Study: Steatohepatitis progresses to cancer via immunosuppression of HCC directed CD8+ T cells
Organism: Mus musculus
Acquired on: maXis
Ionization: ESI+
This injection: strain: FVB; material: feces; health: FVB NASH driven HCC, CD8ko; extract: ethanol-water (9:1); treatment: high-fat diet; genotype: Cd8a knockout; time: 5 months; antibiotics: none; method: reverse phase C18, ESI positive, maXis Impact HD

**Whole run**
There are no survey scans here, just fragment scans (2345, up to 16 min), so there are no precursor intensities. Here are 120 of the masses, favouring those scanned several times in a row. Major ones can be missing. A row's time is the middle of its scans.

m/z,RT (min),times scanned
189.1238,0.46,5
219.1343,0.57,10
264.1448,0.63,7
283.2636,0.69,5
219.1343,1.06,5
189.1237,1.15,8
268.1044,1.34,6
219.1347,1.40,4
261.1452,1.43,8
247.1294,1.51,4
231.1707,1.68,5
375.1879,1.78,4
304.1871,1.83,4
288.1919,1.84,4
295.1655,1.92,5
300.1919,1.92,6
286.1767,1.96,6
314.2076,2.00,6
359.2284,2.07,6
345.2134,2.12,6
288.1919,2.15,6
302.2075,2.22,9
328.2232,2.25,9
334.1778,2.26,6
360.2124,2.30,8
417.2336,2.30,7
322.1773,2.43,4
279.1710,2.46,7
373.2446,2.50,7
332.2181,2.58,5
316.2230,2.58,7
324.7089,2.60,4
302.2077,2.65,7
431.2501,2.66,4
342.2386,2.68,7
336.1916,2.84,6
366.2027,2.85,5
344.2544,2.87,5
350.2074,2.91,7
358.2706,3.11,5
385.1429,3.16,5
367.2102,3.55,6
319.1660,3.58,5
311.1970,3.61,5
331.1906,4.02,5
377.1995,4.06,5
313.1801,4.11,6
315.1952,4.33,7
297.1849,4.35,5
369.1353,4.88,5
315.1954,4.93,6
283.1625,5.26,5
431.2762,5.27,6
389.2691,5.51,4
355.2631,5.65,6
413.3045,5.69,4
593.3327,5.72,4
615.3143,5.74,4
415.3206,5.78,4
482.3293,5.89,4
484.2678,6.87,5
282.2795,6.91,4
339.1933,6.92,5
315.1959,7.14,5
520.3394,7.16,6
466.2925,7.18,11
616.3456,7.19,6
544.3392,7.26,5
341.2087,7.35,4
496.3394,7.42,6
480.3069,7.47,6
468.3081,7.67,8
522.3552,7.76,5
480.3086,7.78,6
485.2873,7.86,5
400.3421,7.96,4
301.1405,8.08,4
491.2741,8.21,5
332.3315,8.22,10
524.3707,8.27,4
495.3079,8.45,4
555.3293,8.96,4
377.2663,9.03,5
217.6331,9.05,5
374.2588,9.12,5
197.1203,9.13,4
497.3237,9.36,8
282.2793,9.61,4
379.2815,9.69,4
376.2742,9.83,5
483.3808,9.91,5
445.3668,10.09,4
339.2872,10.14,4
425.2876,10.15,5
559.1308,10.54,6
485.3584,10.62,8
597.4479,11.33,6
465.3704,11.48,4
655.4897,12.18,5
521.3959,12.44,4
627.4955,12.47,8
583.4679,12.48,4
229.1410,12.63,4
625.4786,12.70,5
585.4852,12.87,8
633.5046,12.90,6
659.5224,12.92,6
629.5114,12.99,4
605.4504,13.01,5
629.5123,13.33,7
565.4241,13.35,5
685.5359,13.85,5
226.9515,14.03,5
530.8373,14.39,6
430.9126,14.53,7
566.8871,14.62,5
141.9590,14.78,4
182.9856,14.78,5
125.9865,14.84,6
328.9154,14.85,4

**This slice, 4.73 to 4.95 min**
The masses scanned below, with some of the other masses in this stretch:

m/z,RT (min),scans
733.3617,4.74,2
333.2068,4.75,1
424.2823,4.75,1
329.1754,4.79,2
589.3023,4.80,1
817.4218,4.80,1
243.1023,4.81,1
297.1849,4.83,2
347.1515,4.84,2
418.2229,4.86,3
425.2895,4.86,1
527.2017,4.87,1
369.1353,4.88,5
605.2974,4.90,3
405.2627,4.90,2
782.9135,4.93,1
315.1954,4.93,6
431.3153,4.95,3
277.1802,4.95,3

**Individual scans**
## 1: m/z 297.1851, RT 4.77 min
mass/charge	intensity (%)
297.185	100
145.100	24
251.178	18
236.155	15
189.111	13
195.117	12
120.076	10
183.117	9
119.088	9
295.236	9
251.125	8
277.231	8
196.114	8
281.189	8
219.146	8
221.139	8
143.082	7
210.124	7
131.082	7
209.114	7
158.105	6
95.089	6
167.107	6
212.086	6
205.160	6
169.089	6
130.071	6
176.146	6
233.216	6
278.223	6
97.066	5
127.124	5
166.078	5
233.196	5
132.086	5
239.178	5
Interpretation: Ion formula C20H25O2+; adduct and structure open.

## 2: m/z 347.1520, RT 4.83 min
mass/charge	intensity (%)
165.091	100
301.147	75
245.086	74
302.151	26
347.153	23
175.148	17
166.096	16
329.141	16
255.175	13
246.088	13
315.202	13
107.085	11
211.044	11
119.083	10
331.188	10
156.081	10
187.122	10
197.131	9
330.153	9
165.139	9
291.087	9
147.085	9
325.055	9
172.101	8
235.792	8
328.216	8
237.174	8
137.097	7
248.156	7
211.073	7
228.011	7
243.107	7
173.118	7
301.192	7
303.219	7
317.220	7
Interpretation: Likely formula C16H26O6S ([M+H]+, ion C16H27O6S+). This scan alone may not settle the call.
Assigned peaks:
- m/z 107.085 C8H11+
- m/z 137.097 C9H13O+
- m/z 147.085 C7H15OS+
- m/z 165.091 C10H13O2+
- m/z 173.118 C9H17O3+
- m/z 175.148 C13H19+
- m/z 197.131 C15H17+
- m/z 243.107 C12H19O3S+
- m/z 245.086 C11H17O4S+
- m/z 301.147 C15H25O4S+ (loss of CH2O2)
- m/z 329.141 C16H25O5S+ (loss of H2O)
- m/z 347.153 C16H27O6S+ (precursor)

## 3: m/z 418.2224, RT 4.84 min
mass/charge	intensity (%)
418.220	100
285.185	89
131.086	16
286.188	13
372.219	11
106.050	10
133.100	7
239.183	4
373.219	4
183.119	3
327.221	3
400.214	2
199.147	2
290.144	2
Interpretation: Ion formula C23H32NO6+; adduct and structure open. Class: Prenol lipids.
Assigned peaks:
- m/z 106.050 C3H8NO3+
- m/z 131.086 C10H11+
- m/z 285.185 C19H25O2+
- m/z 372.219 C22H30NO4+ (loss of CH2O2)
- m/z 418.220 C23H32NO6+ (precursor)

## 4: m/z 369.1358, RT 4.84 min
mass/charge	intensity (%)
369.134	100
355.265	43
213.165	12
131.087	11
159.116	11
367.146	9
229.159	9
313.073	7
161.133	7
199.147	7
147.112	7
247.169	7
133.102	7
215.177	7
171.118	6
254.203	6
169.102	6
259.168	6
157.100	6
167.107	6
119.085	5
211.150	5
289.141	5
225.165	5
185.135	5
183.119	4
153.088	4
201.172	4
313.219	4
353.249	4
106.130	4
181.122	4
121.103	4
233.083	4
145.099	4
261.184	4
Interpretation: Elutes with scan 2, and together they fit one molecule, C16H26O6S, as [M+H]+ there and [M+Na]+ here. The ion is then C16H26NaO6S+.
Assigned peaks:
- m/z 131.087 C10H11+
- m/z 133.102 C10H13+
- m/z 153.088 C7H14NaO2+
- m/z 159.116 C12H15+
- m/z 161.133 C12H17+
- m/z 167.107 C10H15O2+
- m/z 171.118 C13H15+
- m/z 183.119 C9H20NaS+
- m/z 185.135 C11H21S+
- m/z 247.169 C14H24NaO2+
- m/z 259.168 C15H24NaO2+
- m/z 261.184 C15H26NaO2+
- m/z 289.141 C15H22NaO4+ (loss of CH4O2S)
- m/z 313.073 C12H18NaO6S+ (loss of C4H8)
- m/z 369.134 C16H26NaO6S+ (precursor)

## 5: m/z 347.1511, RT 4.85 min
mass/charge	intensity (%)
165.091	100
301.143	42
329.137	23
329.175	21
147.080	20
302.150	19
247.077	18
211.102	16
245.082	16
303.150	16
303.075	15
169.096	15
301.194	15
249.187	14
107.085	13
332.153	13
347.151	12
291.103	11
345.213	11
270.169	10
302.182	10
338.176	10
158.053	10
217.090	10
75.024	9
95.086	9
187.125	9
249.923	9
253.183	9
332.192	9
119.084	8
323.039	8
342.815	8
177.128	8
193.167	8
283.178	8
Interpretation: Best ion formula, uncertain: C16H27O6S+. This scan alone may not settle the call.

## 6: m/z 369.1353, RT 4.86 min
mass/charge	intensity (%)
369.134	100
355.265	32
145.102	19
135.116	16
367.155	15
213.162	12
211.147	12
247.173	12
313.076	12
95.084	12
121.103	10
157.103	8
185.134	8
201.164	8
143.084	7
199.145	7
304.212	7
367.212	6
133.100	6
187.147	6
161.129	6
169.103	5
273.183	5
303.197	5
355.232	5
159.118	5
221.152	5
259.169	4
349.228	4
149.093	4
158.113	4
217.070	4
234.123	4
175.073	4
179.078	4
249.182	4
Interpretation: Elutes with scan 2, and together they fit one molecule, C16H26O6S, as [M+H]+ there and [M+Na]+ here. That would make the ion C16H26NaO6S+.
Assigned peaks:
- m/z 135.116 C10H15+
- m/z 145.102 C11H13+
- m/z 149.093 C8H14NaO+
- m/z 159.118 C12H15+
- m/z 175.073 C9H12NaO2+
- m/z 185.134 C14H17+
- m/z 201.164 C15H21+
- m/z 249.182 C14H26NaO2+
- m/z 259.169 C15H24NaO2+
- m/z 273.183 C16H26NaO2+ (loss of O4S)
- m/z 369.134 C16H26NaO6S+ (precursor)

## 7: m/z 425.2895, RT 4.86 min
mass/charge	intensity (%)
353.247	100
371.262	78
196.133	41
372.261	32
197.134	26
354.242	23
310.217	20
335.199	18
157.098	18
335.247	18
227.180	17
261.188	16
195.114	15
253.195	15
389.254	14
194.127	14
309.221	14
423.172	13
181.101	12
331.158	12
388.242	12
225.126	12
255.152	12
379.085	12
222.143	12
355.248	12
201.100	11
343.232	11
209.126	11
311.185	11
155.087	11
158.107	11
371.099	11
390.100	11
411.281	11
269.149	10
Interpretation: Best ion formula, uncertain: C24H41O6+.

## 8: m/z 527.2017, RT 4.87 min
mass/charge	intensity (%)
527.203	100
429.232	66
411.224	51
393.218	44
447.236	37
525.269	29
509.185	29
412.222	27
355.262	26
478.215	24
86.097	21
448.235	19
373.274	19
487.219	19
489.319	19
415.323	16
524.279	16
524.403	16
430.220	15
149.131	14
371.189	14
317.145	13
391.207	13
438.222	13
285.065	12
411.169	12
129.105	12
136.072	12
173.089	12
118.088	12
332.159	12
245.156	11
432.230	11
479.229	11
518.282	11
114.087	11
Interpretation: Mass differences fit HPO3 to 447.236. Low-mass fragments fit 118.088 C5H12NO2+, 86.097 C5H12N+. Commonly read as 86.097 (leucine or isoleucine immonium), though other structures fit.

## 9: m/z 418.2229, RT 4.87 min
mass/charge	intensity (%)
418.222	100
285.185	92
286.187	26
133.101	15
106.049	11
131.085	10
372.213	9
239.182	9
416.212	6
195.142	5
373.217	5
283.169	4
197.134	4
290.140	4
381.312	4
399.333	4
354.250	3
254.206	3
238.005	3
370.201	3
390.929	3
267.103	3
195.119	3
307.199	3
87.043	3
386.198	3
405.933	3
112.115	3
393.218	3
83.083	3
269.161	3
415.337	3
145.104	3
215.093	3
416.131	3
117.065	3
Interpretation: Best ion formula, uncertain: C23H32NO6+.
Assigned peaks:
- m/z 106.049 C3H8NO3+
- m/z 131.085 C10H11+
- m/z 133.101 C10H13+
- m/z 197.134 C15H17+
- m/z 283.169 C19H23O2+
- m/z 285.185 C19H25O2+
- m/z 290.140 C16H20NO4+
- m/z 418.222 C23H32NO6+ (precursor)

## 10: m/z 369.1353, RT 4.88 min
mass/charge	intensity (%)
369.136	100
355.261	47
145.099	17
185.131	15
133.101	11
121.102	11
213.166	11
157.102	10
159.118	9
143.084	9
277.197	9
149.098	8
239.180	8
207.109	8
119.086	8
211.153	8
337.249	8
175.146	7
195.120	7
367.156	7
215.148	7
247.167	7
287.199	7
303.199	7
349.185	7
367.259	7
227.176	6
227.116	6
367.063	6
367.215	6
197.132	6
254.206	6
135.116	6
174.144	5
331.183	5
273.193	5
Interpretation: Elutes with scan 2, and the two masses fit one molecule, C16H26O6S, as [M+H]+ there and [M+Na]+ here. That would make the ion C16H26NaO6S+.

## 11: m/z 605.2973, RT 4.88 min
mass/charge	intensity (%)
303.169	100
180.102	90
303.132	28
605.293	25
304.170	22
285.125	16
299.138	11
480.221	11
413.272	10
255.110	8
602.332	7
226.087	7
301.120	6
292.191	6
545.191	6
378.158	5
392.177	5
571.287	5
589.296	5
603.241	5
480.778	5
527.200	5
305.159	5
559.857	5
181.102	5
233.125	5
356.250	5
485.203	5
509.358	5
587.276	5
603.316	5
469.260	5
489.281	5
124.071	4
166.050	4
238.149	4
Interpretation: Likely formula C33H40N4O7 ([M+H]+, ion C33H41N4O7+). Class: Tetrapyrroles and derivatives.
Assigned peaks:
- m/z 166.050 C8H8NO3+
- m/z 180.102 C10H14NO2+
- m/z 181.102 C14H13+
- m/z 226.087 C14H12NO2+
- m/z 233.125 C8H17N4O4+
- m/z 255.110 C10H15N4O4+
- m/z 285.125 C16H17N2O3+
- m/z 292.191 C17H26NO3+
- m/z 301.120 C16H17N2O4+
- m/z 480.221 C31H30NO4+
- m/z 485.203 C24H29N4O7+
- m/z 605.293 C33H41N4O7+ (precursor)

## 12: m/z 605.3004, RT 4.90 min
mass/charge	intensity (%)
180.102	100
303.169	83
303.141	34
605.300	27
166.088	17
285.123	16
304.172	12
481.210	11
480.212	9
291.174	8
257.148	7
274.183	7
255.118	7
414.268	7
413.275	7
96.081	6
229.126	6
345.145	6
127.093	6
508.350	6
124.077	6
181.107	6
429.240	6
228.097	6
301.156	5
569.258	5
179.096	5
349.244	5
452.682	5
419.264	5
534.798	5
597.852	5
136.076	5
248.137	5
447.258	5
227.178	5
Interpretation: Best ion formula, uncertain: C33H41N4O7+. This scan alone may not settle the call.
Assigned peaks:
- m/z 96.081 C6H10N+
- m/z 124.077 C7H10NO+
- m/z 136.076 C8H10NO+
- m/z 180.102 C10H14NO2+
- m/z 228.097 C9H14N3O4+
- m/z 257.148 C12H21N2O4+
- m/z 274.183 C17H24NO2+
- m/z 285.123 C16H17N2O3+
- m/z 291.174 C21H23O+
- m/z 301.156 C17H21N2O3+
- m/z 345.145 C18H21N2O5+
- m/z 419.264 C22H35N4O4+
- m/z 480.212 C26H30N3O6+
- m/z 605.300 C33H41N4O7+ (precursor)

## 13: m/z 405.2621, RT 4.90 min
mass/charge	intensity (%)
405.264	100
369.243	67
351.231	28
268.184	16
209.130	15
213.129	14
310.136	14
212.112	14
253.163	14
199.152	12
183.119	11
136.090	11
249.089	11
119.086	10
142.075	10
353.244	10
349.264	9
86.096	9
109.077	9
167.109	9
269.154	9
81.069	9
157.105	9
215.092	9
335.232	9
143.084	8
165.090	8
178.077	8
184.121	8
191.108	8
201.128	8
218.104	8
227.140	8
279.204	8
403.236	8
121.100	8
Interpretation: Mass differences fit 2 H2O to 369.243, 3 H2O to 351.231. Low-mass fragments fit 119.086 C9H11+, 109.077 C6H9N2+, 86.096 C5H12N+.

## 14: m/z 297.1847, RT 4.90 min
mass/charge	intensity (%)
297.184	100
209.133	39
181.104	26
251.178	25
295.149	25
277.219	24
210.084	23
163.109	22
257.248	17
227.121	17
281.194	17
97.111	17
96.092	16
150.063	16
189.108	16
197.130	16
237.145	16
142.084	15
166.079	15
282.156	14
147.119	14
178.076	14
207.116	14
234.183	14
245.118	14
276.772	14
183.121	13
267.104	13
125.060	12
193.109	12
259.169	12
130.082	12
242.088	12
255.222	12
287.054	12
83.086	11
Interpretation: Ion formula C20H25O2+; adduct and structure open. Much of the strong signal is not assigned to this ion.

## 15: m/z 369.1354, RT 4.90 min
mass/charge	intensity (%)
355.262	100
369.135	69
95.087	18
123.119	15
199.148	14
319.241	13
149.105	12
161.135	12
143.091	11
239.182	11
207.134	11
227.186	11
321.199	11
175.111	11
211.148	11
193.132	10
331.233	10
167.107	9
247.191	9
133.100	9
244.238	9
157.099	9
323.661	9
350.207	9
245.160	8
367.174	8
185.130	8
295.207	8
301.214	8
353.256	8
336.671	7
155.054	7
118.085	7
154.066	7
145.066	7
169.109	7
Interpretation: Elutes with scan 2, and the two masses fit one molecule, C16H26O6S, as [M+H]+ there and [M+Na]+ here. So this ion is probably C16H26NaO6S+.

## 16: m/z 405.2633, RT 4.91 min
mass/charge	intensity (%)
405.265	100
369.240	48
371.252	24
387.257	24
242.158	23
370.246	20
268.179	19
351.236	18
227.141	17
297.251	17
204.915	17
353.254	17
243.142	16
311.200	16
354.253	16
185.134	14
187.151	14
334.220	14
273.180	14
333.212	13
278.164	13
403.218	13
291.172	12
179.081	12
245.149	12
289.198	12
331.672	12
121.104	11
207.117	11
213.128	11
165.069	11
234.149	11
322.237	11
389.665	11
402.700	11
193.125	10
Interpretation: Likely formula C24H36O5 ([M+H]+, ion C24H37O5+).

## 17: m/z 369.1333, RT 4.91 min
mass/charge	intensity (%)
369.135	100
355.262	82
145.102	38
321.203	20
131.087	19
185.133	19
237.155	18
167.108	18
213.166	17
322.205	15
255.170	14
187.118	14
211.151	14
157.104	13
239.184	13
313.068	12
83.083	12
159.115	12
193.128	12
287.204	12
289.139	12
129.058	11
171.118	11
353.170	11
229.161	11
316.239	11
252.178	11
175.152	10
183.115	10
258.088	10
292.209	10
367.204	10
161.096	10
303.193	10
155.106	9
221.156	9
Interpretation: Appears at about the same time as scan 2, and the two masses fit one molecule, C16H26O6S, as [M+H]+ there and [M+Na]+ here. So this ion is probably C16H26NaO6S+.

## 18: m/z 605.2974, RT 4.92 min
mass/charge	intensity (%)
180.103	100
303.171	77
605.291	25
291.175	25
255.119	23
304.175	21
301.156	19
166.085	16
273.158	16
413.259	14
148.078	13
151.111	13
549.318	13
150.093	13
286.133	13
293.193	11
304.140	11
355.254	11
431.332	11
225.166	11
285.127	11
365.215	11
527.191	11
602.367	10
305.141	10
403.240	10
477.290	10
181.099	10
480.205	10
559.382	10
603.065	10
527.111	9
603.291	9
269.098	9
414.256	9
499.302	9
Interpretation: Best ion formula, uncertain: C33H41N4O7+. This scan alone may not settle the call.
Assigned peaks:
- m/z 150.093 C9H12NO+
- m/z 151.111 C10H15O+
- m/z 180.103 C10H14NO2+
- m/z 181.099 C9H13N2O2+
- m/z 269.098 C20H13O+
- m/z 285.127 C21H17O+
- m/z 286.133 C19H16N3+
- m/z 291.175 C21H23O+
- m/z 293.193 C21H25O+
- m/z 301.156 C17H21N2O3+
- m/z 303.171 C17H23N2O3+
- m/z 304.140 C13H22NO7+
- m/z 413.259 C28H33N2O+
- m/z 414.256 C27H32N3O+
- m/z 477.290 C28H37N4O3+
- m/z 480.205 C27H30NO7+

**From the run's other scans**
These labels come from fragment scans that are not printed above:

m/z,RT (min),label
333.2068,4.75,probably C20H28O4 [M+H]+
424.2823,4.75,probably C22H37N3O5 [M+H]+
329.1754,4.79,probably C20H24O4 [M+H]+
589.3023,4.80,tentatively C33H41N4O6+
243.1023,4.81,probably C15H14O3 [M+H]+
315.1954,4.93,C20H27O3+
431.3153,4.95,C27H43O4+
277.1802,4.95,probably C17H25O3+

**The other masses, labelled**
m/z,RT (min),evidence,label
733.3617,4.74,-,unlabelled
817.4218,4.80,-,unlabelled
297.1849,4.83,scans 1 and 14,probably C20H25O2+
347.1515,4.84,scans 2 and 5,probably C16H26O6S [M+H]+
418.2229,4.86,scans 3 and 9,C23H32NO6+
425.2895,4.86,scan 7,tentatively C24H41O6+
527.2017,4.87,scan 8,unlabelled
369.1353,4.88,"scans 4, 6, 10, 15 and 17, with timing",probably [M+Na]+ of the molecule that gives 347.1515 (C16H26O6S)
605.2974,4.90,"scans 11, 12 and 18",probably C33H40N4O7 [M+H]+
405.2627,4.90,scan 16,probably C24H36O5 [M+H]+
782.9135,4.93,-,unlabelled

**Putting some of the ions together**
- At 4.84 min, 2 masses probably come from one molecule, C16H26O6S: 347.1515 [M+H]+ and 369.1353 [M+Na]+.